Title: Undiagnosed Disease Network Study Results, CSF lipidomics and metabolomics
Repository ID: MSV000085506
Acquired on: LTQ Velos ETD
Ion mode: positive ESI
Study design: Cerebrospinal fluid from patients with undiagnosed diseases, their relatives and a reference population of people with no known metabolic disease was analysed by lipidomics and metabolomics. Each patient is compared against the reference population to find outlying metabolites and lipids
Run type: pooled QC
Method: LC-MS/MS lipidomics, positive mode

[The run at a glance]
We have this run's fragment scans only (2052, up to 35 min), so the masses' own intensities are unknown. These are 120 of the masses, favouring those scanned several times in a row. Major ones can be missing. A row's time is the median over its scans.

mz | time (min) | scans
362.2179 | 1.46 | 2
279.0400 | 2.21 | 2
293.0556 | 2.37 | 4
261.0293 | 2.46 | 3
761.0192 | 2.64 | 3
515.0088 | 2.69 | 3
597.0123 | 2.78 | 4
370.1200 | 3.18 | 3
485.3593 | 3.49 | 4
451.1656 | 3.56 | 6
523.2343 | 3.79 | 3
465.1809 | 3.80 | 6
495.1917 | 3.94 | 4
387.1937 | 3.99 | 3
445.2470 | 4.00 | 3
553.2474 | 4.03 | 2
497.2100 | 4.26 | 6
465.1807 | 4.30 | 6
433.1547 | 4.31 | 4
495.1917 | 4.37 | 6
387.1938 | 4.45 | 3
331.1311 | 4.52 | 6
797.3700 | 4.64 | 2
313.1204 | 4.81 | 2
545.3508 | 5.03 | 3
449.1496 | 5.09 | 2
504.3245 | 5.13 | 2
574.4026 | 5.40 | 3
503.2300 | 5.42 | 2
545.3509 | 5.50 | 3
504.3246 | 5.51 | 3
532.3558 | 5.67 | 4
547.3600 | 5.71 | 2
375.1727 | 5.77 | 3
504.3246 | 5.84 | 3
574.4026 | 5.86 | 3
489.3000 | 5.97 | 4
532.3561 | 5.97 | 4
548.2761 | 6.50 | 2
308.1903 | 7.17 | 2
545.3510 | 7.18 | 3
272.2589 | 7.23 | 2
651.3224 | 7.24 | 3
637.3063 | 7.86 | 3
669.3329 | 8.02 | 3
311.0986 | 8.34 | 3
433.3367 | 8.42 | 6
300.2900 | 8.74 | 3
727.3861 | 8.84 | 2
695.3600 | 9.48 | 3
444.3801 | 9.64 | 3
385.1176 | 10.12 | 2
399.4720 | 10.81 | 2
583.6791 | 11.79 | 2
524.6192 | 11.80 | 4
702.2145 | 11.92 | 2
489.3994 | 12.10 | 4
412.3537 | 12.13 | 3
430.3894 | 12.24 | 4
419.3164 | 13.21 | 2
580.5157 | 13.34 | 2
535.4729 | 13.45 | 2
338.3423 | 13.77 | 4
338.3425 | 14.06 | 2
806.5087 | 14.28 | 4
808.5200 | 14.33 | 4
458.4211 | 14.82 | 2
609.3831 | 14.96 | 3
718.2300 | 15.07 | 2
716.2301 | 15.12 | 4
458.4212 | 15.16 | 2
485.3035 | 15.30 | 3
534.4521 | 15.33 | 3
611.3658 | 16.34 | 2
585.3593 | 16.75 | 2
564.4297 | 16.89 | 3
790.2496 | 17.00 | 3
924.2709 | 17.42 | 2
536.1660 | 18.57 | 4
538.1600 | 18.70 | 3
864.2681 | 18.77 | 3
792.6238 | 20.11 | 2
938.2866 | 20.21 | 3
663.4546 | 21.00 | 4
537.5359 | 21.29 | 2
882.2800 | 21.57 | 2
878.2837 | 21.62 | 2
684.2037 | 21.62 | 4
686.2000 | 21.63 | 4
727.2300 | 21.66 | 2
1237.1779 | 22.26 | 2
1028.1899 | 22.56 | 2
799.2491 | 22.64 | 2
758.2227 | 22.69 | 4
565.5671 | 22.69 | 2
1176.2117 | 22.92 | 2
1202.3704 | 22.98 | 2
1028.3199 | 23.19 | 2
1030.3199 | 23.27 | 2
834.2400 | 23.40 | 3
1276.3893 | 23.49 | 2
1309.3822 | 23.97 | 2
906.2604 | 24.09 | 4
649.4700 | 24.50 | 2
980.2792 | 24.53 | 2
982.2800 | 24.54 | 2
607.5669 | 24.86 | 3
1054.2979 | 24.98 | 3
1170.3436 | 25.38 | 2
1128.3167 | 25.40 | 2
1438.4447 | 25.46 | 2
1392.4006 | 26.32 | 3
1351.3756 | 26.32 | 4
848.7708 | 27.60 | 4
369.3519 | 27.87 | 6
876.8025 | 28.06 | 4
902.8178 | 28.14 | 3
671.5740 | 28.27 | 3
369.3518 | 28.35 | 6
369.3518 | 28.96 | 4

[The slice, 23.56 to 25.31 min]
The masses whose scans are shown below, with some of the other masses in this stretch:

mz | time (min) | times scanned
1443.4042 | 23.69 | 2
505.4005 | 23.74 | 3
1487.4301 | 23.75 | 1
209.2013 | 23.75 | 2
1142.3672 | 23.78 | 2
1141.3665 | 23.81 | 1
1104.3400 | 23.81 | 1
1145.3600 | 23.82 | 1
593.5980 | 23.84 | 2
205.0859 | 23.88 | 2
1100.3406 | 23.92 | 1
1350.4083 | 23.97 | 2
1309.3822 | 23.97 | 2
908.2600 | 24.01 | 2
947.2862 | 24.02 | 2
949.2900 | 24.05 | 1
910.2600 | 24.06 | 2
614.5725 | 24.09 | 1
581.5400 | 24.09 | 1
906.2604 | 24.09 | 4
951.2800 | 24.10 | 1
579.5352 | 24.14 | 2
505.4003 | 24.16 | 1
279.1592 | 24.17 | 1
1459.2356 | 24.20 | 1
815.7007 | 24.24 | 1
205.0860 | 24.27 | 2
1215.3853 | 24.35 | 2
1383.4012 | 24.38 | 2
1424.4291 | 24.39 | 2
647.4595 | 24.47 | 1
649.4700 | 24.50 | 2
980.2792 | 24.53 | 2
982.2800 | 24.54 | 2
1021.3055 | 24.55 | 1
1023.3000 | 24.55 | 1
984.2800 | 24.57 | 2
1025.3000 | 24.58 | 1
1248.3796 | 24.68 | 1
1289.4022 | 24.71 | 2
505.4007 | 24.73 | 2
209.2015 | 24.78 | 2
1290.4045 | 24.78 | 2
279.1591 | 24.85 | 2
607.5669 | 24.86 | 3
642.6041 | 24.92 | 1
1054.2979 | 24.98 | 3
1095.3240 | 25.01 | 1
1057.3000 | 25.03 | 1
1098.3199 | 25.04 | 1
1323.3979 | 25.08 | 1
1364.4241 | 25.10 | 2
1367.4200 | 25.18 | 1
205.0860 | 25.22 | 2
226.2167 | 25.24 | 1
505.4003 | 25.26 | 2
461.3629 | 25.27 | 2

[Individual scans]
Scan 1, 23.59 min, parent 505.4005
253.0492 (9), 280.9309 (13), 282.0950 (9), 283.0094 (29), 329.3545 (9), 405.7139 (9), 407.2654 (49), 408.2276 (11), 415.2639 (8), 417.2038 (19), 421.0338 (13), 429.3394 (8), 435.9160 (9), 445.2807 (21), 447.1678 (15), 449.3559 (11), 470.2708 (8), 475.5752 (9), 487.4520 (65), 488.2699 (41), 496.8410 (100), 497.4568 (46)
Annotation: Tentative composition C30H53N2O4+. This scan alone may not settle the call.

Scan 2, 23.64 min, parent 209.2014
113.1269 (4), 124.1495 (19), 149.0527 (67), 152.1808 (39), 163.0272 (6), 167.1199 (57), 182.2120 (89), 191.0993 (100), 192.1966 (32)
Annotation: The ion is C13H25N2+. This scan alone may not settle the call.

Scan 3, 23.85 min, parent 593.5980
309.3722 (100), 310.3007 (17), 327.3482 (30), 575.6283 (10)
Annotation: Tentative composition C38H77N2O2+. This scan alone may not settle the call. Some main peaks are unassigned, so the spectrum may be mixed.

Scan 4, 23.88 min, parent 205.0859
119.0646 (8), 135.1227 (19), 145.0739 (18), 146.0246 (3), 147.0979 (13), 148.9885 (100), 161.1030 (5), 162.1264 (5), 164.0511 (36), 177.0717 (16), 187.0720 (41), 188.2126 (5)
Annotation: Tentative composition C12H13O3+. This scan alone may not settle the call. Some main peaks are unassigned, so the spectrum may be mixed.

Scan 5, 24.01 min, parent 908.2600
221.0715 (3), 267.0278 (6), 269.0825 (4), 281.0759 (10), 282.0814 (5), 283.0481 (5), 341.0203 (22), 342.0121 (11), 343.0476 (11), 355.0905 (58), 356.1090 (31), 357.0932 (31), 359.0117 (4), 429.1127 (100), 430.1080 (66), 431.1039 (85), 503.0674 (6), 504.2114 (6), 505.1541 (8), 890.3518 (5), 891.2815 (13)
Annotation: Reads as siloxane background ion. This scan alone may not settle the call.

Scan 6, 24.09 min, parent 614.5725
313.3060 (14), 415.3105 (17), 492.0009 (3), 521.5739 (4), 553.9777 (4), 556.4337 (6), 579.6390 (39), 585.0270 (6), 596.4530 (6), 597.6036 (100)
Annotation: Tentative composition C37H76NO5+. This scan alone may not settle the call.

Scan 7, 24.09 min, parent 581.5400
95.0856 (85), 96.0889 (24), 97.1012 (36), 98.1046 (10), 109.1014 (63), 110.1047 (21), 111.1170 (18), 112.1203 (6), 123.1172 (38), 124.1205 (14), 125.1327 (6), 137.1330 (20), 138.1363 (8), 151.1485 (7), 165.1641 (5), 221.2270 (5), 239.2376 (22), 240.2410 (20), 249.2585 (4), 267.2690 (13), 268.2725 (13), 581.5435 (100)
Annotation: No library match. No formula scored well. Low-mass fragments fit 165.1641 C12H21+, 151.1485 C11H19+, 137.1330 C10H17+, 125.1327 C9H17+, 123.1172 C9H15+, 111.1170 C8H15+, 109.1014 C8H13+, 97.1012 C7H13+, 95.0856 C7H11+.

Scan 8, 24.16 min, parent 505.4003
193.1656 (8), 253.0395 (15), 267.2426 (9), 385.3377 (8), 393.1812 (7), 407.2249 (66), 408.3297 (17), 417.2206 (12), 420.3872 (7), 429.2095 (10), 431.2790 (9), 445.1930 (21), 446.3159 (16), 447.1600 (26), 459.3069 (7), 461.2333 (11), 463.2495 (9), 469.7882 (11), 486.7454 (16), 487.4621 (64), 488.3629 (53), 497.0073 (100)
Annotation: Tentative composition C30H53N2O4+. This scan alone may not settle the call.

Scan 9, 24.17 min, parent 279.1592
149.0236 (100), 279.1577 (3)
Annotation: C16H23O4+; most likely C16H22O4 as [M+H]+. No structure assigned. Likely class: Benzene and substituted derivatives.
Peak formulas, by exact mass: 149.0236 = C8H5O3+; 279.1577 = C16H23O4+ (precursor)

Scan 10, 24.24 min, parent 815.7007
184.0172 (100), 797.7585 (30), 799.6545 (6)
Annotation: Tentative composition C47H96N2O6P+.

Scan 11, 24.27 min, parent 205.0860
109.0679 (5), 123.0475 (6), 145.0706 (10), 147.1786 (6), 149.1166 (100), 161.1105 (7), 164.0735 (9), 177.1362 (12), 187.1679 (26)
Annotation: The ion is C12H13O3+. This scan alone may not settle the call. Some main peaks are unassigned, so the spectrum may be mixed.

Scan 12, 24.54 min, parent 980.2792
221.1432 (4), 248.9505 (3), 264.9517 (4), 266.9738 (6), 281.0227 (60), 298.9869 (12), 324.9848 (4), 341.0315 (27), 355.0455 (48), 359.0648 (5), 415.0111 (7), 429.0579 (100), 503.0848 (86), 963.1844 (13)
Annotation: Reads as siloxane background ion. This scan alone may not settle the call.

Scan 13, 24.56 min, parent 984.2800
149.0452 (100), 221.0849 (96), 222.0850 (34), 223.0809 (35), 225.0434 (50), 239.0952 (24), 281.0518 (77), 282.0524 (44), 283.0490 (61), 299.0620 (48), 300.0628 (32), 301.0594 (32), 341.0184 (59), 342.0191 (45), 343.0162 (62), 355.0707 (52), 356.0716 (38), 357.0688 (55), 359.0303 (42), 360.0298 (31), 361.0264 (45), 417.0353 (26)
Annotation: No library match. No formula scored well. Low-mass fragments fit 149.0452 C5H9O5+.

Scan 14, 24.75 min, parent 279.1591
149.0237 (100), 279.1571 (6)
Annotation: C16H23O4+; most likely C16H22O4 as [M+H]+. No structure assigned. Likely class: Benzene and substituted derivatives.
Peak formulas, by exact mass: 149.0237 = C8H5O3+; 279.1571 = C16H23O4+ (precursor)
Ranked candidates for C16H22O4 [M+H]+: 0.28 Dibutyl phthalate, CCCCOC(=O)c1ccccc1C(=O)OCCCC; 0.07 Diisobutyl phthalate, CC(C)COC(=O)c1ccccc1C(=O)OCC(C)C; 0.06 Octyl hydrogen phthalate, CCCCCCCCOC(=O)c1ccccc1C(=O)O; 0.59 none of these

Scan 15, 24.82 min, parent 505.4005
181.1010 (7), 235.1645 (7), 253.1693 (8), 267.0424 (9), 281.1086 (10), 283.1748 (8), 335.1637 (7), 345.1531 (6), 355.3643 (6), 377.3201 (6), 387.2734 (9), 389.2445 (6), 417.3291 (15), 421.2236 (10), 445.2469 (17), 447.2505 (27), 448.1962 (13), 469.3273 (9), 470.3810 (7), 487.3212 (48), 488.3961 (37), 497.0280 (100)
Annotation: Tentative composition C30H53N2O4+. This scan alone may not settle the call.

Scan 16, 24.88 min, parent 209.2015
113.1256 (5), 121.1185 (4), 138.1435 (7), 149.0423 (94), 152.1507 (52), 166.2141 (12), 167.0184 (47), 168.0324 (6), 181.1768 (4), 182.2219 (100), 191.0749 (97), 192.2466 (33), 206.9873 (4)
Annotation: Tentative composition C13H25N2+. This scan alone may not settle the call.

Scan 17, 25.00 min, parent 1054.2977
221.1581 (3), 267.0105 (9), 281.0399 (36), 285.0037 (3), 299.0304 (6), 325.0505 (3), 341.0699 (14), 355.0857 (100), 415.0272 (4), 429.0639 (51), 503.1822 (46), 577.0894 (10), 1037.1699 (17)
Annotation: Reads as siloxane background ion. This scan alone may not settle the call.

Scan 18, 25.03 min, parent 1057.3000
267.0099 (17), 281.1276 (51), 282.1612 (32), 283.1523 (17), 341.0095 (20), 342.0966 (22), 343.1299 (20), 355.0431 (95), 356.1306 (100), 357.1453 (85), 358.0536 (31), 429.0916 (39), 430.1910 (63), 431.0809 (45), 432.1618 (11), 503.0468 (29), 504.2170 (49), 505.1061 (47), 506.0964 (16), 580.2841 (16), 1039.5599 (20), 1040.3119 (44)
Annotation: Reads as siloxane background ion. This scan alone may not settle the call.

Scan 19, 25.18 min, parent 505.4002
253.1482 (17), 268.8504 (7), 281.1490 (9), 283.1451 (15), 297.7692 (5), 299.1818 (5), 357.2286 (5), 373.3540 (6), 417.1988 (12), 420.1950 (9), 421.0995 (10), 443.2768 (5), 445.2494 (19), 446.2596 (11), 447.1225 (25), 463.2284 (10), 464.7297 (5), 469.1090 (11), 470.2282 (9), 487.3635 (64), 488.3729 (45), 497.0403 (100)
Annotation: Tentative composition C30H53N2O4+. This scan alone may not settle the call.

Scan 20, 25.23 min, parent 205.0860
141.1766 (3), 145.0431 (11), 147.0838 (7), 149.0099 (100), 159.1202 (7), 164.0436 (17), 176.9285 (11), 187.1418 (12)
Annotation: The ion is C12H13O3+. This scan alone may not settle the call. Some main peaks are unassigned, so the spectrum may be mixed.

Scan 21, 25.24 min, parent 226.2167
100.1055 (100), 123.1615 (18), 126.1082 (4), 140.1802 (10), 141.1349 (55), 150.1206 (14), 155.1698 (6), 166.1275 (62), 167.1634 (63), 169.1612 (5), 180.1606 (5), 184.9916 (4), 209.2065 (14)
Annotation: Tentative composition C14H28NO+. This scan alone may not settle the call. Some main peaks are unassigned, so the spectrum may be mixed.

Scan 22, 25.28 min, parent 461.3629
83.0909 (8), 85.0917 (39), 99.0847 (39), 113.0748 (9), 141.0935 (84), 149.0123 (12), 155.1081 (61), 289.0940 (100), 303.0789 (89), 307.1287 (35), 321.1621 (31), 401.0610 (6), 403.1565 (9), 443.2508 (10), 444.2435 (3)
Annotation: The ion is C29H49O4+. This scan alone may not settle the call. Some main peaks are unassigned, so the spectrum may be mixed.

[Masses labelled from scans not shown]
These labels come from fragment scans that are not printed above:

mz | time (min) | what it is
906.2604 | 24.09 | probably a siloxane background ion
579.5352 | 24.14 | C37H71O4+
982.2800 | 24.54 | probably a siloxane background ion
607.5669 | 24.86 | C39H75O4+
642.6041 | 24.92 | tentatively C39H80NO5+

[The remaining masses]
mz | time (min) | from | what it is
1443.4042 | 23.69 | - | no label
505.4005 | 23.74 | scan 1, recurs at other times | tentatively C30H53N2O4+ (perhaps background, or a peak's tail)
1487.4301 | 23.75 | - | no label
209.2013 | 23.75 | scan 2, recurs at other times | probably C13H25N2+ (perhaps background, or a peak's tail)
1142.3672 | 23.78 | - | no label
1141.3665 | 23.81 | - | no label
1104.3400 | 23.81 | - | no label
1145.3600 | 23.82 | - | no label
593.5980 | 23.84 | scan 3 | tentatively C38H77N2O2+ (the spectrum may be mixed)
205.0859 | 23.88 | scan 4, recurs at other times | tentatively C12H13O3+ (the spectrum may be mixed) (perhaps background, or a peak's tail)
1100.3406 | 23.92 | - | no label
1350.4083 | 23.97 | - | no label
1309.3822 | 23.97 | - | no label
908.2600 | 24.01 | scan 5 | probably a siloxane background ion
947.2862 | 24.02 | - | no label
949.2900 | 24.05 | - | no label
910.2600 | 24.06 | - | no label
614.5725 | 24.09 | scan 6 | tentatively C37H76NO5+
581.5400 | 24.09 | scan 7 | no label
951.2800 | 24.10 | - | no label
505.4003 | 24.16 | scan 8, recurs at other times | tentatively C30H53N2O4+ (perhaps background, or a peak's tail)
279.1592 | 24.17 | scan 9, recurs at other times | probably C16H22O4 [M+H]+ (perhaps background, or a peak's tail)
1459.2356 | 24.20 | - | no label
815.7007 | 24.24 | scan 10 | tentatively C47H96N2O6P+
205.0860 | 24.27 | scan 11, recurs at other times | probably C12H13O3+ (the spectrum may be mixed) (perhaps background, or a peak's tail)
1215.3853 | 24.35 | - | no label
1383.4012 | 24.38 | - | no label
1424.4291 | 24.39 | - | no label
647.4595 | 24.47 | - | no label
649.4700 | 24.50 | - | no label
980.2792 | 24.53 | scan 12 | probably a siloxane background ion
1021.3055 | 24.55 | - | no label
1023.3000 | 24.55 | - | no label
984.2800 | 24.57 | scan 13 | no label
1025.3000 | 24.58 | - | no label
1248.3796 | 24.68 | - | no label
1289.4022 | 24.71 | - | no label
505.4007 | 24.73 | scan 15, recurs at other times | tentatively C30H53N2O4+ (perhaps background, or a peak's tail)
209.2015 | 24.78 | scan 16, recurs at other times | tentatively C13H25N2+ (perhaps background, or a peak's tail)
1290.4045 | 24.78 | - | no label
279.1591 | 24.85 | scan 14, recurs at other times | probably C16H22O4 [M+H]+ (perhaps background, or a peak's tail)
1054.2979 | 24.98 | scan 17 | probably a siloxane background ion
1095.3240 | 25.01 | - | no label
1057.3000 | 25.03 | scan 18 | probably a siloxane background ion
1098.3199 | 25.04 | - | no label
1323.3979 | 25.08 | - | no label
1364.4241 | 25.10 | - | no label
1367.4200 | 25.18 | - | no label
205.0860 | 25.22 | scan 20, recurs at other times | probably C12H13O3+ (the spectrum may be mixed) (perhaps background, or a peak's tail)
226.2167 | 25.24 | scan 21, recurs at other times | tentatively C14H28NO+ (the spectrum may be mixed) (perhaps background, or a peak's tail)
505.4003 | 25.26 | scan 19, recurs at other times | tentatively C30H53N2O4+ (perhaps background, or a peak's tail)
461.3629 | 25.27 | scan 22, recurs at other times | probably C29H49O4+ (the spectrum may be mixed) (perhaps background, or a peak's tail)